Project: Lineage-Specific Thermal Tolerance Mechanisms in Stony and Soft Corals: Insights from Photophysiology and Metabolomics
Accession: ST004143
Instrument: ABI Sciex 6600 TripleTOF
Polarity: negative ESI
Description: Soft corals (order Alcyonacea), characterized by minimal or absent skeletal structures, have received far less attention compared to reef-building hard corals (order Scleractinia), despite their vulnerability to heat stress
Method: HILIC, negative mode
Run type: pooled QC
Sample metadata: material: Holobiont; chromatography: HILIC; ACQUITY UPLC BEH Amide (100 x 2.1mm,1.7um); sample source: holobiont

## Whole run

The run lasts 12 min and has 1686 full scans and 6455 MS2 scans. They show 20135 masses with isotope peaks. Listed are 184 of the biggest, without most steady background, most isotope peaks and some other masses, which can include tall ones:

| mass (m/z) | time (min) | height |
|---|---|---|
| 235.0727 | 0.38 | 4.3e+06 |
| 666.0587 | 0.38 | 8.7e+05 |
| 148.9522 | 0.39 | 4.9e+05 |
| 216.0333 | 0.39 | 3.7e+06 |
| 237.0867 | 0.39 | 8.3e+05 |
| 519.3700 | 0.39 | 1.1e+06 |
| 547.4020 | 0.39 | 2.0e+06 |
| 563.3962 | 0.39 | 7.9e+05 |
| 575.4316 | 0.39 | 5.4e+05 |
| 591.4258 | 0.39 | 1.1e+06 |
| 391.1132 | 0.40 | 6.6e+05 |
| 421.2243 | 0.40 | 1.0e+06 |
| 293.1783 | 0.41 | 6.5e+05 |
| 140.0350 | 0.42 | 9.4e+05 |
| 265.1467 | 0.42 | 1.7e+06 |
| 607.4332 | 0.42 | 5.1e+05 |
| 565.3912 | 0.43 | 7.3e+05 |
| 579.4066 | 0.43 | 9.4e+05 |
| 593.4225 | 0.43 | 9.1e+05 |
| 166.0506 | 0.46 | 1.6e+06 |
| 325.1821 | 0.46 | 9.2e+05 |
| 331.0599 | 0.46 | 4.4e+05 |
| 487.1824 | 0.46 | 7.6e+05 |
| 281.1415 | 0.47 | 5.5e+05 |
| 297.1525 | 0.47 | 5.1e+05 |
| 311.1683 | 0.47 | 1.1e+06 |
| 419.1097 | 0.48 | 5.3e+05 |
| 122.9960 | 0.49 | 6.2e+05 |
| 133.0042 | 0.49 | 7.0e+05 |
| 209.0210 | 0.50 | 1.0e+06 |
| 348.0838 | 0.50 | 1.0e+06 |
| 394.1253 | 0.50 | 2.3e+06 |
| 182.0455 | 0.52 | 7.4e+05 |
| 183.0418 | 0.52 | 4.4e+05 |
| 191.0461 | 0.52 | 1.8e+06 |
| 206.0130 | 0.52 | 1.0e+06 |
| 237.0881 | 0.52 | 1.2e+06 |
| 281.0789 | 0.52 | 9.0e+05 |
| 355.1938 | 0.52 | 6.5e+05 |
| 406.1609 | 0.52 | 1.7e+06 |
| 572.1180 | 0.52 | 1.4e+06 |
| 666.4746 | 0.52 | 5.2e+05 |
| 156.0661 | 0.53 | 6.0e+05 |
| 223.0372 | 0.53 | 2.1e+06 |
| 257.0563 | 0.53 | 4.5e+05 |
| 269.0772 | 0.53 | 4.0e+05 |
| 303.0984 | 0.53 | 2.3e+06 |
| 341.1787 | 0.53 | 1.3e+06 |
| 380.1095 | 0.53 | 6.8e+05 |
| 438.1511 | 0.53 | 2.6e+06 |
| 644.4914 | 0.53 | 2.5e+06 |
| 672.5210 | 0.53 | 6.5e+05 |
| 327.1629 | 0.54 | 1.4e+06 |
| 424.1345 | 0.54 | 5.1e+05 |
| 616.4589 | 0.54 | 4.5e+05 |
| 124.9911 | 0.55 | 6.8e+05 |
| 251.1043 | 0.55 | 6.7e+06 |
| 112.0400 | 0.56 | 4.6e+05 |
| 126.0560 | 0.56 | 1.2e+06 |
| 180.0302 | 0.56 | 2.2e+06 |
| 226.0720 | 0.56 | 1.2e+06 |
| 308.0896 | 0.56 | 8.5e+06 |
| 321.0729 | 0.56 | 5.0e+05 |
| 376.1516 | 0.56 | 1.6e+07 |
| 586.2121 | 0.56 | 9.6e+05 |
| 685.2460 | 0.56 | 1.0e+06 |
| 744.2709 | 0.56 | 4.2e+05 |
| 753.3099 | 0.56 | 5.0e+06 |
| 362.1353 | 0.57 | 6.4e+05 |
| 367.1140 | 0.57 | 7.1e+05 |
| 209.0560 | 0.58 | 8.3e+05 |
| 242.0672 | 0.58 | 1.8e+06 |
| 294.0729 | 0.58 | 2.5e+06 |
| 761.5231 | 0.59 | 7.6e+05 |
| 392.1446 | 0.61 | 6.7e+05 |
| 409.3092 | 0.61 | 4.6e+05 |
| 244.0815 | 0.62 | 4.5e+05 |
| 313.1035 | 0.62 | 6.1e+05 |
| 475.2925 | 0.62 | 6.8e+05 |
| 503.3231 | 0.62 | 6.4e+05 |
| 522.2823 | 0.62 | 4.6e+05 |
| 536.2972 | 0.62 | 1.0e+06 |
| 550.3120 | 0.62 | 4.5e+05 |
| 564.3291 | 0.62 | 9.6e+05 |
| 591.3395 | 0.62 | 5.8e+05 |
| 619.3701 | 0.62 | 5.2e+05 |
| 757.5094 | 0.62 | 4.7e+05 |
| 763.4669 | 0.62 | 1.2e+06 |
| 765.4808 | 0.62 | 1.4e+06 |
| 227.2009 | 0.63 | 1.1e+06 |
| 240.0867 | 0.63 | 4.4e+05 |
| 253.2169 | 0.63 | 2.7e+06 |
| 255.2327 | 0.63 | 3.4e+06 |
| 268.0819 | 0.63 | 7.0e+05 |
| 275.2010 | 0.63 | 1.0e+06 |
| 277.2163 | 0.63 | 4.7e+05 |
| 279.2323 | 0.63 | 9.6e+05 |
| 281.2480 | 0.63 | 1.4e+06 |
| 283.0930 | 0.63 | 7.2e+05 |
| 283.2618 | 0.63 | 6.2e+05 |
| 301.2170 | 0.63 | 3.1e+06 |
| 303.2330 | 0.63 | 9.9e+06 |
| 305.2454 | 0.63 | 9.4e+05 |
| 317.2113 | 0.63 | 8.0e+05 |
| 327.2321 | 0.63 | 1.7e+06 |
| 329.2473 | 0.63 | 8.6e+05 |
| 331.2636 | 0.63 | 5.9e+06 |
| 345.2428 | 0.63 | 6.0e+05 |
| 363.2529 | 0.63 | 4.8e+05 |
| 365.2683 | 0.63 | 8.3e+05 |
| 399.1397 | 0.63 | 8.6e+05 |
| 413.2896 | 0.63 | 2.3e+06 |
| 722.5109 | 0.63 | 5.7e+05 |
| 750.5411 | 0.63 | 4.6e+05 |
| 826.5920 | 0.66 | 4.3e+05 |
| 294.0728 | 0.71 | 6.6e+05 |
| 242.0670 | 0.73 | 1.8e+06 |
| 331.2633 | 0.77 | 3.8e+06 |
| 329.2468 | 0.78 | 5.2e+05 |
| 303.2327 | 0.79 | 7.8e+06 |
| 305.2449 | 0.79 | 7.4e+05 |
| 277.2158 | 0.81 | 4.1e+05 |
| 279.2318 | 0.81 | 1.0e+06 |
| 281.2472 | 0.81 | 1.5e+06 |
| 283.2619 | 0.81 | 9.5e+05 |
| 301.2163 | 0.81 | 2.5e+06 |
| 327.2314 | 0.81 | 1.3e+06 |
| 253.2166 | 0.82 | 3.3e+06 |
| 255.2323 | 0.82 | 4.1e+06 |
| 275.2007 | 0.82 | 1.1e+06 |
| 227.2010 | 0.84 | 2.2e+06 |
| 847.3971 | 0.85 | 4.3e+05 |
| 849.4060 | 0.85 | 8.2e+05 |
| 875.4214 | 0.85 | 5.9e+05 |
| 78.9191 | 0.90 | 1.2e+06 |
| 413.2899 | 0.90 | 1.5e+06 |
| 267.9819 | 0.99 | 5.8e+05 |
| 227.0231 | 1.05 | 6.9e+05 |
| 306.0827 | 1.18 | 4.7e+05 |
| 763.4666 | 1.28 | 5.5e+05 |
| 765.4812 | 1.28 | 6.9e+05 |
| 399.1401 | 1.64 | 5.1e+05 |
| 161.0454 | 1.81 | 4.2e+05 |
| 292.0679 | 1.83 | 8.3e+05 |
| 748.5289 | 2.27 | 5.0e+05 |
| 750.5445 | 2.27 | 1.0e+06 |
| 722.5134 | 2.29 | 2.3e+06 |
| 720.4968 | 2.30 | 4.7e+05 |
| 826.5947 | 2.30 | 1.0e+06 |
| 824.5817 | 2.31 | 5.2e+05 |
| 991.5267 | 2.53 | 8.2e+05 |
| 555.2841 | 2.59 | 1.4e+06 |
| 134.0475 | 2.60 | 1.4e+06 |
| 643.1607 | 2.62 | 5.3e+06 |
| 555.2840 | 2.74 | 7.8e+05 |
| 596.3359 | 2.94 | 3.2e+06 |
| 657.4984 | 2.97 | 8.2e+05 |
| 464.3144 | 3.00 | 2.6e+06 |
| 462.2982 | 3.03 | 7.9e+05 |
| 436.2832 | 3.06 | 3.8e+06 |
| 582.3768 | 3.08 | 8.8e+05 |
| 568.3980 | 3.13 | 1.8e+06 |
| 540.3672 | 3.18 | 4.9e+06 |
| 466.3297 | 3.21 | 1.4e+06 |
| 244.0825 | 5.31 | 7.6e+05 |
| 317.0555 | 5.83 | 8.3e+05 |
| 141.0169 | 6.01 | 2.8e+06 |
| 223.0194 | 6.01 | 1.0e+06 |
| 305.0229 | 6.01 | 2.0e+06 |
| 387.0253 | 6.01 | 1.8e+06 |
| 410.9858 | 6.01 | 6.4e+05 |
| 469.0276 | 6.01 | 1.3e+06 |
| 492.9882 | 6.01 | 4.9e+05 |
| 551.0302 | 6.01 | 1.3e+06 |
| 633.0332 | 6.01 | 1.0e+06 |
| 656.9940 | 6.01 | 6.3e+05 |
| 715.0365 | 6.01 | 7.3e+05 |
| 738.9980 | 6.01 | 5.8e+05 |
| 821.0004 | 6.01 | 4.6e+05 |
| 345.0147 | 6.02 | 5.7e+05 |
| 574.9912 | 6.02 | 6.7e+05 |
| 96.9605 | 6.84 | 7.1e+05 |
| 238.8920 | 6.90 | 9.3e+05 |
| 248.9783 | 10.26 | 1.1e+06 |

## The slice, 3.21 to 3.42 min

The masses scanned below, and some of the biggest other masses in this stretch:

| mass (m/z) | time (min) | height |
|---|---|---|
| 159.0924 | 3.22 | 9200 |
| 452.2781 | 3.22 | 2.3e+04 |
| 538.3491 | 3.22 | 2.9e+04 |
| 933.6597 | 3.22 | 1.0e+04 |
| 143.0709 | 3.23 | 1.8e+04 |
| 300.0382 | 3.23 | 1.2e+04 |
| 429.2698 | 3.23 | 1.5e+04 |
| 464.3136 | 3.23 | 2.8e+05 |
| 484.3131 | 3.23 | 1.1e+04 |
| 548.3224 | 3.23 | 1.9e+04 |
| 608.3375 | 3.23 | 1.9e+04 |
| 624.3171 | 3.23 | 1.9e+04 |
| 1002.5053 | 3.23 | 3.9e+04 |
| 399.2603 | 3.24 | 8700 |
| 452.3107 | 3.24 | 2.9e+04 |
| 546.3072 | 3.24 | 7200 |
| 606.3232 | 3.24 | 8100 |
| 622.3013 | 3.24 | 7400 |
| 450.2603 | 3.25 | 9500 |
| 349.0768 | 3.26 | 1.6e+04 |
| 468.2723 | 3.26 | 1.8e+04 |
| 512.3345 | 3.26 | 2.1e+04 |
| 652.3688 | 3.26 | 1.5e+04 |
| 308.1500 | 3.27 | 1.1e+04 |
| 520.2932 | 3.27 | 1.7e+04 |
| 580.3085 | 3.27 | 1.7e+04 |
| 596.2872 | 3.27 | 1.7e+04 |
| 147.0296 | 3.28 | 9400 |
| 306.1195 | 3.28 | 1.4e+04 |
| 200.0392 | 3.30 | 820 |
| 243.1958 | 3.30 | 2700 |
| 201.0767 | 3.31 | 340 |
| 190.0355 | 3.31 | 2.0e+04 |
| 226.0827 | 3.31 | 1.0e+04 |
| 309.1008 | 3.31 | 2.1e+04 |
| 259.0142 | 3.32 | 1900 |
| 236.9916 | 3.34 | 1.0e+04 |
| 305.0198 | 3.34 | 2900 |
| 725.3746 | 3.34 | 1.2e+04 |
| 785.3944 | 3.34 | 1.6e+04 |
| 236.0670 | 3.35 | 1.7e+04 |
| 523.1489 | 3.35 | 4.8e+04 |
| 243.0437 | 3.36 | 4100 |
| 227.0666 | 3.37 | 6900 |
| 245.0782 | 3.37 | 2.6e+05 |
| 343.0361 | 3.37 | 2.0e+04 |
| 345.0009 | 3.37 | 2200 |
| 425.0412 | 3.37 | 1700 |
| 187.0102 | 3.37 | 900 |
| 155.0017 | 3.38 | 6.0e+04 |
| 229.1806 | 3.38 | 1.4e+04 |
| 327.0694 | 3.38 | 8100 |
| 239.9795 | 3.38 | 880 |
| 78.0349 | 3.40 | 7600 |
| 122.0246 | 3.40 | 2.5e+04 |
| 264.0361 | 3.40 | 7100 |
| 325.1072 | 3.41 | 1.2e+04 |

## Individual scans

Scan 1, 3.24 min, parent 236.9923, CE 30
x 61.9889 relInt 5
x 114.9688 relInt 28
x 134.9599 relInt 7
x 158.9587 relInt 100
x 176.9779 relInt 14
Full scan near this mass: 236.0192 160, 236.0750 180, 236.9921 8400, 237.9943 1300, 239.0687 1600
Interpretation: Likely inorganic or metal-containing ion. Estimated probability 0.80.

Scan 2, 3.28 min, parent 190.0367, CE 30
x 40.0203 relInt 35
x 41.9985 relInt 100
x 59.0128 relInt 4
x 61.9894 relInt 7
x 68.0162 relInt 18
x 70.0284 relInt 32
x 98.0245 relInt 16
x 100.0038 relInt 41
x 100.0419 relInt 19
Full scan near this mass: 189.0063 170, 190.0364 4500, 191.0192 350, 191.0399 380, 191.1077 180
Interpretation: Likely formula C6H9NO6 ([M-H]-, ion C6H8NO6-). Estimated probability 0.83. Likely class: Carboxylic acids and derivatives.
Fragment ions: 100.0038 C3H2NO3- (loss of C3H6O3) | 98.0245 C4H4NO2- (loss of C2H4O4) | 70.0284 C3H4NO- | 59.0128 C2H3O2- | 41.9985 CNO- | 40.0203 C2H2N-
Candidates for C6H9NO6 [M-H]-, with the chance of each: 3-hydroxy-2-[(2-methoxy-2-oxoacetyl)amino]propanoic acid, COC(=O)C(=O)NC(CO)C(=O)O: 0.12 | Nitrilotriacetic acid, O=C(O)CN(CC(=O)O)CC(=O)O: 0.03 | something else: 0.85

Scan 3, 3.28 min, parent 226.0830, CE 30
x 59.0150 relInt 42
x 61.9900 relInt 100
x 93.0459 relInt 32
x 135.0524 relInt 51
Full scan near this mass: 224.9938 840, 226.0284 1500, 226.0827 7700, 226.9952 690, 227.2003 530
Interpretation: Ion formula probably C9H12N3O4-. Estimated probability 0.51.
Fragment ions: 93.0459 C5H5N2- | 59.0150 C2H3O2-

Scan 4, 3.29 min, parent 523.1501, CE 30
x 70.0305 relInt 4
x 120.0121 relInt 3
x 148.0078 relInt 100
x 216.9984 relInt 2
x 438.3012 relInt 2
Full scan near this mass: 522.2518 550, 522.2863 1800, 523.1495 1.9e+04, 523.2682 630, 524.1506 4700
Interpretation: Formula candidates: C22H27N4O9S-, score 0.09.

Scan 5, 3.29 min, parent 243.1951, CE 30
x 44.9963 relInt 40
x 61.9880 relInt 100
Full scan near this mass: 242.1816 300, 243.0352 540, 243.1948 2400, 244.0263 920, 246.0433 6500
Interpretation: Composition C14H27O3-; not identified further. This scan alone may not settle the call. Some main peaks are unassigned, so the spectrum may be mixed.

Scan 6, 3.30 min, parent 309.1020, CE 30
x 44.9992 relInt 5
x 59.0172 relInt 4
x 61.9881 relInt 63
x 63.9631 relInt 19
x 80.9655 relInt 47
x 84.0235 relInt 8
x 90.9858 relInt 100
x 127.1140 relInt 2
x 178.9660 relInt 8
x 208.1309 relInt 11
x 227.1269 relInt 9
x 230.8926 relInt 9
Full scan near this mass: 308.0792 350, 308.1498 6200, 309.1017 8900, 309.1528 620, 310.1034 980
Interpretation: Composition C12H21O7S-; not identified further. Estimated probability 1.00. Likely class: Fatty Acyls.
Fragment ions: 227.1269 C12H19O4- (loss of H2O3S) | 178.9660 C4H3O6S- | 90.9858 C2H3O2S- | 80.9655 HO3S- | 44.9992 CHO2-

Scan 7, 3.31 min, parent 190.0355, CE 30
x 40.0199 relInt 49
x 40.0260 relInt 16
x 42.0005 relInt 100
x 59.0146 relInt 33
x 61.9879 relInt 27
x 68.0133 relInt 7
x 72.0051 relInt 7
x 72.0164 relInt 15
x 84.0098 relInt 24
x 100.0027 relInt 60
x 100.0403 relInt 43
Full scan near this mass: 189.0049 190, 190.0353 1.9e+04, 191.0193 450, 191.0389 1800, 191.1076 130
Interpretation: Ion formula probably C6H8NO6-. Estimated probability 0.87. Likely class: Carboxylic acids and derivatives.
Fragment ions: 100.0403 C4H6NO2- (loss of C2H2O4) | 100.0027 C3H2NO3- (loss of C3H6O3) | 84.0098 C3H2NO2- | 68.0133 C3H2NO- | 59.0146 C2H3O2- | 40.0199 C2H2N-

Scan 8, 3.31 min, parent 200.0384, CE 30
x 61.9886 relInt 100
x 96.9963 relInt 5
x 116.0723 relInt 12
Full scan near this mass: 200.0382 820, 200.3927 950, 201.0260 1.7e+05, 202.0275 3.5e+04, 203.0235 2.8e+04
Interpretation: Ion formula probably C8H10NO3S-. Estimated probability 0.89. The spectrum may be mixed.
Fragment ions: 96.9963 CH5O3S-

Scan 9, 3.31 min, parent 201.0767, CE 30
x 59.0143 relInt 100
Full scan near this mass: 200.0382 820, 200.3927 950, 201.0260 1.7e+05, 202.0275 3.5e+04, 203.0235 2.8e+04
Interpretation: Ion formula probably C9H13O5-. Estimated probability 0.60. The spectrum may be mixed.
Fragment ions: 59.0143 C2H3O2-

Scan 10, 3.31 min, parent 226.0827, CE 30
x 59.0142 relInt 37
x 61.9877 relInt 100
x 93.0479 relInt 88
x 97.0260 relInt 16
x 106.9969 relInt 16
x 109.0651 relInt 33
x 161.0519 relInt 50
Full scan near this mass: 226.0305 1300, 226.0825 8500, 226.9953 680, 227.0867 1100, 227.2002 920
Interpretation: Composition C9H12N3O4-; not identified further. This scan alone may not settle the call. Some main peaks are unassigned, so the spectrum may be mixed.

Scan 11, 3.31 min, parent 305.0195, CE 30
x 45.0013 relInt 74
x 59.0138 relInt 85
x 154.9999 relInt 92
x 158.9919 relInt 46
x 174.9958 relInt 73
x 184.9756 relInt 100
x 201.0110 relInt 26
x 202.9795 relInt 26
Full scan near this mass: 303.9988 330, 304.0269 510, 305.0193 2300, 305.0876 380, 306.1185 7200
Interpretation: Ion formula probably C7H13O11S-. Another ion of the same compound would help confirm this. Estimated probability 0.63.
Fragment ions: 184.9756 C3H5O7S- | 59.0138 C2H3O2-

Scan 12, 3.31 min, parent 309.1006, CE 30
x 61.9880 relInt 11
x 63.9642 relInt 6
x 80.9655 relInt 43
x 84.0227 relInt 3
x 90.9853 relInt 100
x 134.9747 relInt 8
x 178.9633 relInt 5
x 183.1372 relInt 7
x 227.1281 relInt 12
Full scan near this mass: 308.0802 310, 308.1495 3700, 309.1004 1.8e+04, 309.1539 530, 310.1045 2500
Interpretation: Composition C12H21O7S-; not identified further. Estimated probability 1.00.
Fragment ions: 227.1281 C12H19O4- (loss of H2O3S) | 134.9747 C3H3O4S- | 90.9853 C2H3O2S- | 80.9655 HO3S-

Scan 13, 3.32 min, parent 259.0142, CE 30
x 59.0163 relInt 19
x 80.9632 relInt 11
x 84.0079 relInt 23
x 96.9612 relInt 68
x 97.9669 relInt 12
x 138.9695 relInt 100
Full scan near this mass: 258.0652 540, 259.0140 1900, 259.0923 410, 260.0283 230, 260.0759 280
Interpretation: Likely formula C6H12O9S ([M-H]-, ion C6H11O9S-). Estimated probability 0.91. Likely class: Organooxygen compounds. This scan alone may not settle the call.
Fragment ions: 138.9695 C2H3O5S- | 96.9612 HO4S-
Candidates for C6H12O9S [M-H]-, with the chance of each: galactose 6-sulfate, O=S(=O)(O)OCC1OC(O)C(O)C(O)C1O: 0.32 | glucose 6-sulfate, O=CC(O)C(O)C(O)C(O)COS(=O)(=O)O: 0.09 | 4-(Hydrogen sulfate)-galactopyranose, O=S(=O)(O)OC1C(CO)OC(O)C(O)C1O: 0.05 | O=CC(OS(=O)(=O)O)C(O)C(O)C(O)CO: 0.04 | O=S(=O)(O)OC1C(O)OC(C(O)CO)C1O: 0.04 | something else: 0.46

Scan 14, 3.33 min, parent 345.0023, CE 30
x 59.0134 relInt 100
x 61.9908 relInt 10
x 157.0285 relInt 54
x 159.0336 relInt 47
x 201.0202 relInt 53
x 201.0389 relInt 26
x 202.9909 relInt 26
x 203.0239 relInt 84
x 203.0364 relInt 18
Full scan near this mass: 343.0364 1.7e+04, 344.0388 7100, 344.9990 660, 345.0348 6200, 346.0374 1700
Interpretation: Low-mass fragments fit 59.0134 C2H3O2-. The spectrum may be mixed.

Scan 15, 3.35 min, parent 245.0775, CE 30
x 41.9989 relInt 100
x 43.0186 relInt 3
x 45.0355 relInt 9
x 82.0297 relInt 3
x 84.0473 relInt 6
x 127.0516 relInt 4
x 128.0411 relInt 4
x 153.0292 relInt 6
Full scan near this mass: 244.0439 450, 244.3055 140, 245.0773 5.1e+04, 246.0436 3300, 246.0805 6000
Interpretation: Likely formula C9H14N2O6 ([M-H]-, ion C9H13N2O6-). Estimated probability 0.95. Likely class: Carboxylic acids and derivatives.
Fragment ions: 153.0292 C6H5N2O3- (loss of C3H8O3) | 45.0355 C2H5O- | 41.9989 CNO-
Candidates for C9H14N2O6 [M-H]-, with the chance of each: CCOC(=O)C(=O)NC(CCC(N)=O)C(=O)O (in silico): 0.19 | something else: 0.81

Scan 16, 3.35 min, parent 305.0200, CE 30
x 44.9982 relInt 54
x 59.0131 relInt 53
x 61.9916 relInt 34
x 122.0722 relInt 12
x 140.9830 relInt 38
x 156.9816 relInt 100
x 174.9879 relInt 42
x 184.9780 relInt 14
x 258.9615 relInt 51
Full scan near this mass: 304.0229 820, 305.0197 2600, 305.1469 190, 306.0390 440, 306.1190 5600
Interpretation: Ion formula probably C7H13O11S-. Another ion of the same compound would help confirm this. Estimated probability 0.79.
Fragment ions: 174.9879 C5H3O7- | 156.9816 C2H5O6S- | 59.0131 C2H3O2- | 44.9982 CHO2-

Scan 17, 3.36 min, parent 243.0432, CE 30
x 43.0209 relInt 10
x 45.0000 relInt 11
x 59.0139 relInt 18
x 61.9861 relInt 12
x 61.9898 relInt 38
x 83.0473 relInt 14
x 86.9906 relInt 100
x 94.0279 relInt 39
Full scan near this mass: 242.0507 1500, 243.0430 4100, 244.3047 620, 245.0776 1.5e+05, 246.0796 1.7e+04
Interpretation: Composition C9H11N2O4S-; not identified further. This scan alone may not settle the call. Estimated probability 0.93.
Fragment ions: 86.9906 C3H3OS- | 59.0139 C2H3O2-

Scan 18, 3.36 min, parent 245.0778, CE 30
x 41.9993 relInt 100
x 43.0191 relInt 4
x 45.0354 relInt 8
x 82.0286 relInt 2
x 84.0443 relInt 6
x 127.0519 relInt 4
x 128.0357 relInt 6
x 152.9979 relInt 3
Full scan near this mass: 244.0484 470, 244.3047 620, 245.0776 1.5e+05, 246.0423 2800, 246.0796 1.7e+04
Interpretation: Likely formula C9H14N2O6 ([M-H]-, ion C9H13N2O6-). Estimated probability 0.95. Likely class: Carboxylic acids and derivatives.
Fragment ions: 128.0357 C5H6NO3- | 84.0443 C4H6NO- | 45.0354 C2H5O- | 43.0191 C2H3O- | 41.9993 CNO-
Candidates for C9H14N2O6 [M-H]-, with the chance of each: CCOC(=O)C(=O)NC(CCC(N)=O)C(=O)O (in silico): 0.19 | something else: 0.81

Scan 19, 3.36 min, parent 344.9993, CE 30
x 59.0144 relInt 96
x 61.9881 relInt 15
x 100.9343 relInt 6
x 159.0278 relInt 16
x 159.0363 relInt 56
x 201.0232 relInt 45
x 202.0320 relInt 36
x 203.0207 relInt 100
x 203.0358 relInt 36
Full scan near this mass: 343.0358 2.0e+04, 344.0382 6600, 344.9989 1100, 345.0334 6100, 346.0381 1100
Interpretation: Low-mass fragments fit 59.0144 C2H3O2-. The spectrum may be mixed.

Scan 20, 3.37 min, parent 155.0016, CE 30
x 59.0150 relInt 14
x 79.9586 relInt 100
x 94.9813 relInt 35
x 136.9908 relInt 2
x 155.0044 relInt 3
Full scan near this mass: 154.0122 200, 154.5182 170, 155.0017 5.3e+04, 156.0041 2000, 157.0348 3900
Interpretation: Composition C3H7O5S-; not identified further. Estimated probability 1.00. Likely class: Organic sulfonic acids and derivatives.
Fragment ions: 94.9813 CH3O3S- (loss of C2H4O2) | 59.0150 C2H3O2- (loss of CH4O3S)

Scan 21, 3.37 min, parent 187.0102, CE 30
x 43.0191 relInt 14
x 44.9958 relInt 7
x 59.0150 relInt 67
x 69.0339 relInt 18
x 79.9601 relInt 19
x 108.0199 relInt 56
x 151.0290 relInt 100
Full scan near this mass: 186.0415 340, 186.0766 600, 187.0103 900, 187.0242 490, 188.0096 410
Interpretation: Low-mass fragments fit 59.0150 C2H3O2-.

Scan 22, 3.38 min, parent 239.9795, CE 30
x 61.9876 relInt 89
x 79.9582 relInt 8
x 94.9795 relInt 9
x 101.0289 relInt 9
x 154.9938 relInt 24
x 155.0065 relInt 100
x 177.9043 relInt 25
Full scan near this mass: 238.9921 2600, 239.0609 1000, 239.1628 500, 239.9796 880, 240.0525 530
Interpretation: Formula candidates: C5H6NO8S-, score 0.85. The spectrum may be mixed.

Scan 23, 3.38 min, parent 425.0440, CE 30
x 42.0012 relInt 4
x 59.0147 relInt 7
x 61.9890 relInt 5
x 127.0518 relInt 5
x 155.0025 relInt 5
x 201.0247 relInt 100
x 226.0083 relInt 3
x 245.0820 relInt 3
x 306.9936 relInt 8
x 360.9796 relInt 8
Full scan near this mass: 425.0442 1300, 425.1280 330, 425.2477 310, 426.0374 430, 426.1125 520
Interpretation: Low-mass fragments fit 59.0147 C2H3O2-. Formula candidates: C20H13N2O7S-, score 0.12. The spectrum may be mixed.

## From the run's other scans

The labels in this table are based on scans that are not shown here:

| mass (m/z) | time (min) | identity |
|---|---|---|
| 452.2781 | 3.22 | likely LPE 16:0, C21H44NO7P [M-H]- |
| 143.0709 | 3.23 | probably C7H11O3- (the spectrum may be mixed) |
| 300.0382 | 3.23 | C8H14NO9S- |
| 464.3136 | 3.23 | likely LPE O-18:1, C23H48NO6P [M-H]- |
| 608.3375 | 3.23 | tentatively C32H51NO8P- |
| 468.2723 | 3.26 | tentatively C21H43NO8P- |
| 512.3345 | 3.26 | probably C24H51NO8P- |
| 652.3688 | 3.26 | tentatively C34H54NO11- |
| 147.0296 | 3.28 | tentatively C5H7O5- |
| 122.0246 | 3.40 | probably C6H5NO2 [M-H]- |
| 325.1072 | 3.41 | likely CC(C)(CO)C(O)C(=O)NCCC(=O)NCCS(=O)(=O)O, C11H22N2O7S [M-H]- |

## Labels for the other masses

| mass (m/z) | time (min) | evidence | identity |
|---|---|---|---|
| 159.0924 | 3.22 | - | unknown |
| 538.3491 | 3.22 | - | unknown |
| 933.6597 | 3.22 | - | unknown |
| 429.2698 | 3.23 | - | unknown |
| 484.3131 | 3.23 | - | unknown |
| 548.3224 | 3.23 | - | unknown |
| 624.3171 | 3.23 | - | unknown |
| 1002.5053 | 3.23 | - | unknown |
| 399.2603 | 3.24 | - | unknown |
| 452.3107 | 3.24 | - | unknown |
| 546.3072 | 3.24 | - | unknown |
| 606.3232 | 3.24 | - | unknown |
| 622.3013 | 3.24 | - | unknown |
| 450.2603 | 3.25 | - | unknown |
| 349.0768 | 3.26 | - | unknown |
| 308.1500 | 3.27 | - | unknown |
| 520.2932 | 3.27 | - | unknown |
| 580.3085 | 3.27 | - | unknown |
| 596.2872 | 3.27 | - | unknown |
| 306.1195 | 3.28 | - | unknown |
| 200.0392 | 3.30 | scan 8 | tentatively C8H10NO3S- (the spectrum may be mixed) |
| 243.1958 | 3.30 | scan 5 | probably C14H27O3- (the spectrum may be mixed) |
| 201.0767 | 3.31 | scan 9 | tentatively C9H13O5- (the spectrum may be mixed) |
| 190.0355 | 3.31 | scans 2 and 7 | probably C6H9NO6 [M-H]- |
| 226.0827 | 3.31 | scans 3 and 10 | tentatively C9H12N3O4- |
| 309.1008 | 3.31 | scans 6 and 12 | C12H21O7S- |
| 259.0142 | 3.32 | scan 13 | probably C6H12O9S [M-H]- |
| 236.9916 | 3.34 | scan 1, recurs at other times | probably an inorganic or metal-containing ion (perhaps background, or a peak's tail) |
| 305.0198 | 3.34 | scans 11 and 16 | tentatively C7H13O11S- |
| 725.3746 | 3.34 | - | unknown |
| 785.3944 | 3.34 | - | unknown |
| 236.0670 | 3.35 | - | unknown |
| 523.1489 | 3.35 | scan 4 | unknown |
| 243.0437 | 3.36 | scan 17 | probably C9H11N2O4S- |
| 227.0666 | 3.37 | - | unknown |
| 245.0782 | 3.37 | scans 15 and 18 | probably C9H14N2O6 [M-H]- |
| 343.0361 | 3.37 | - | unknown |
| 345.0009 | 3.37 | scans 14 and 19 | unknown |
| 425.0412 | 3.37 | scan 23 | unknown |
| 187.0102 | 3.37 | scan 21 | unknown |
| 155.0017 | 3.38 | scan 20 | C3H7O5S- |
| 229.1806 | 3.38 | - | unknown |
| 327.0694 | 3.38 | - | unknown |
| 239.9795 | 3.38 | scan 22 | unknown |
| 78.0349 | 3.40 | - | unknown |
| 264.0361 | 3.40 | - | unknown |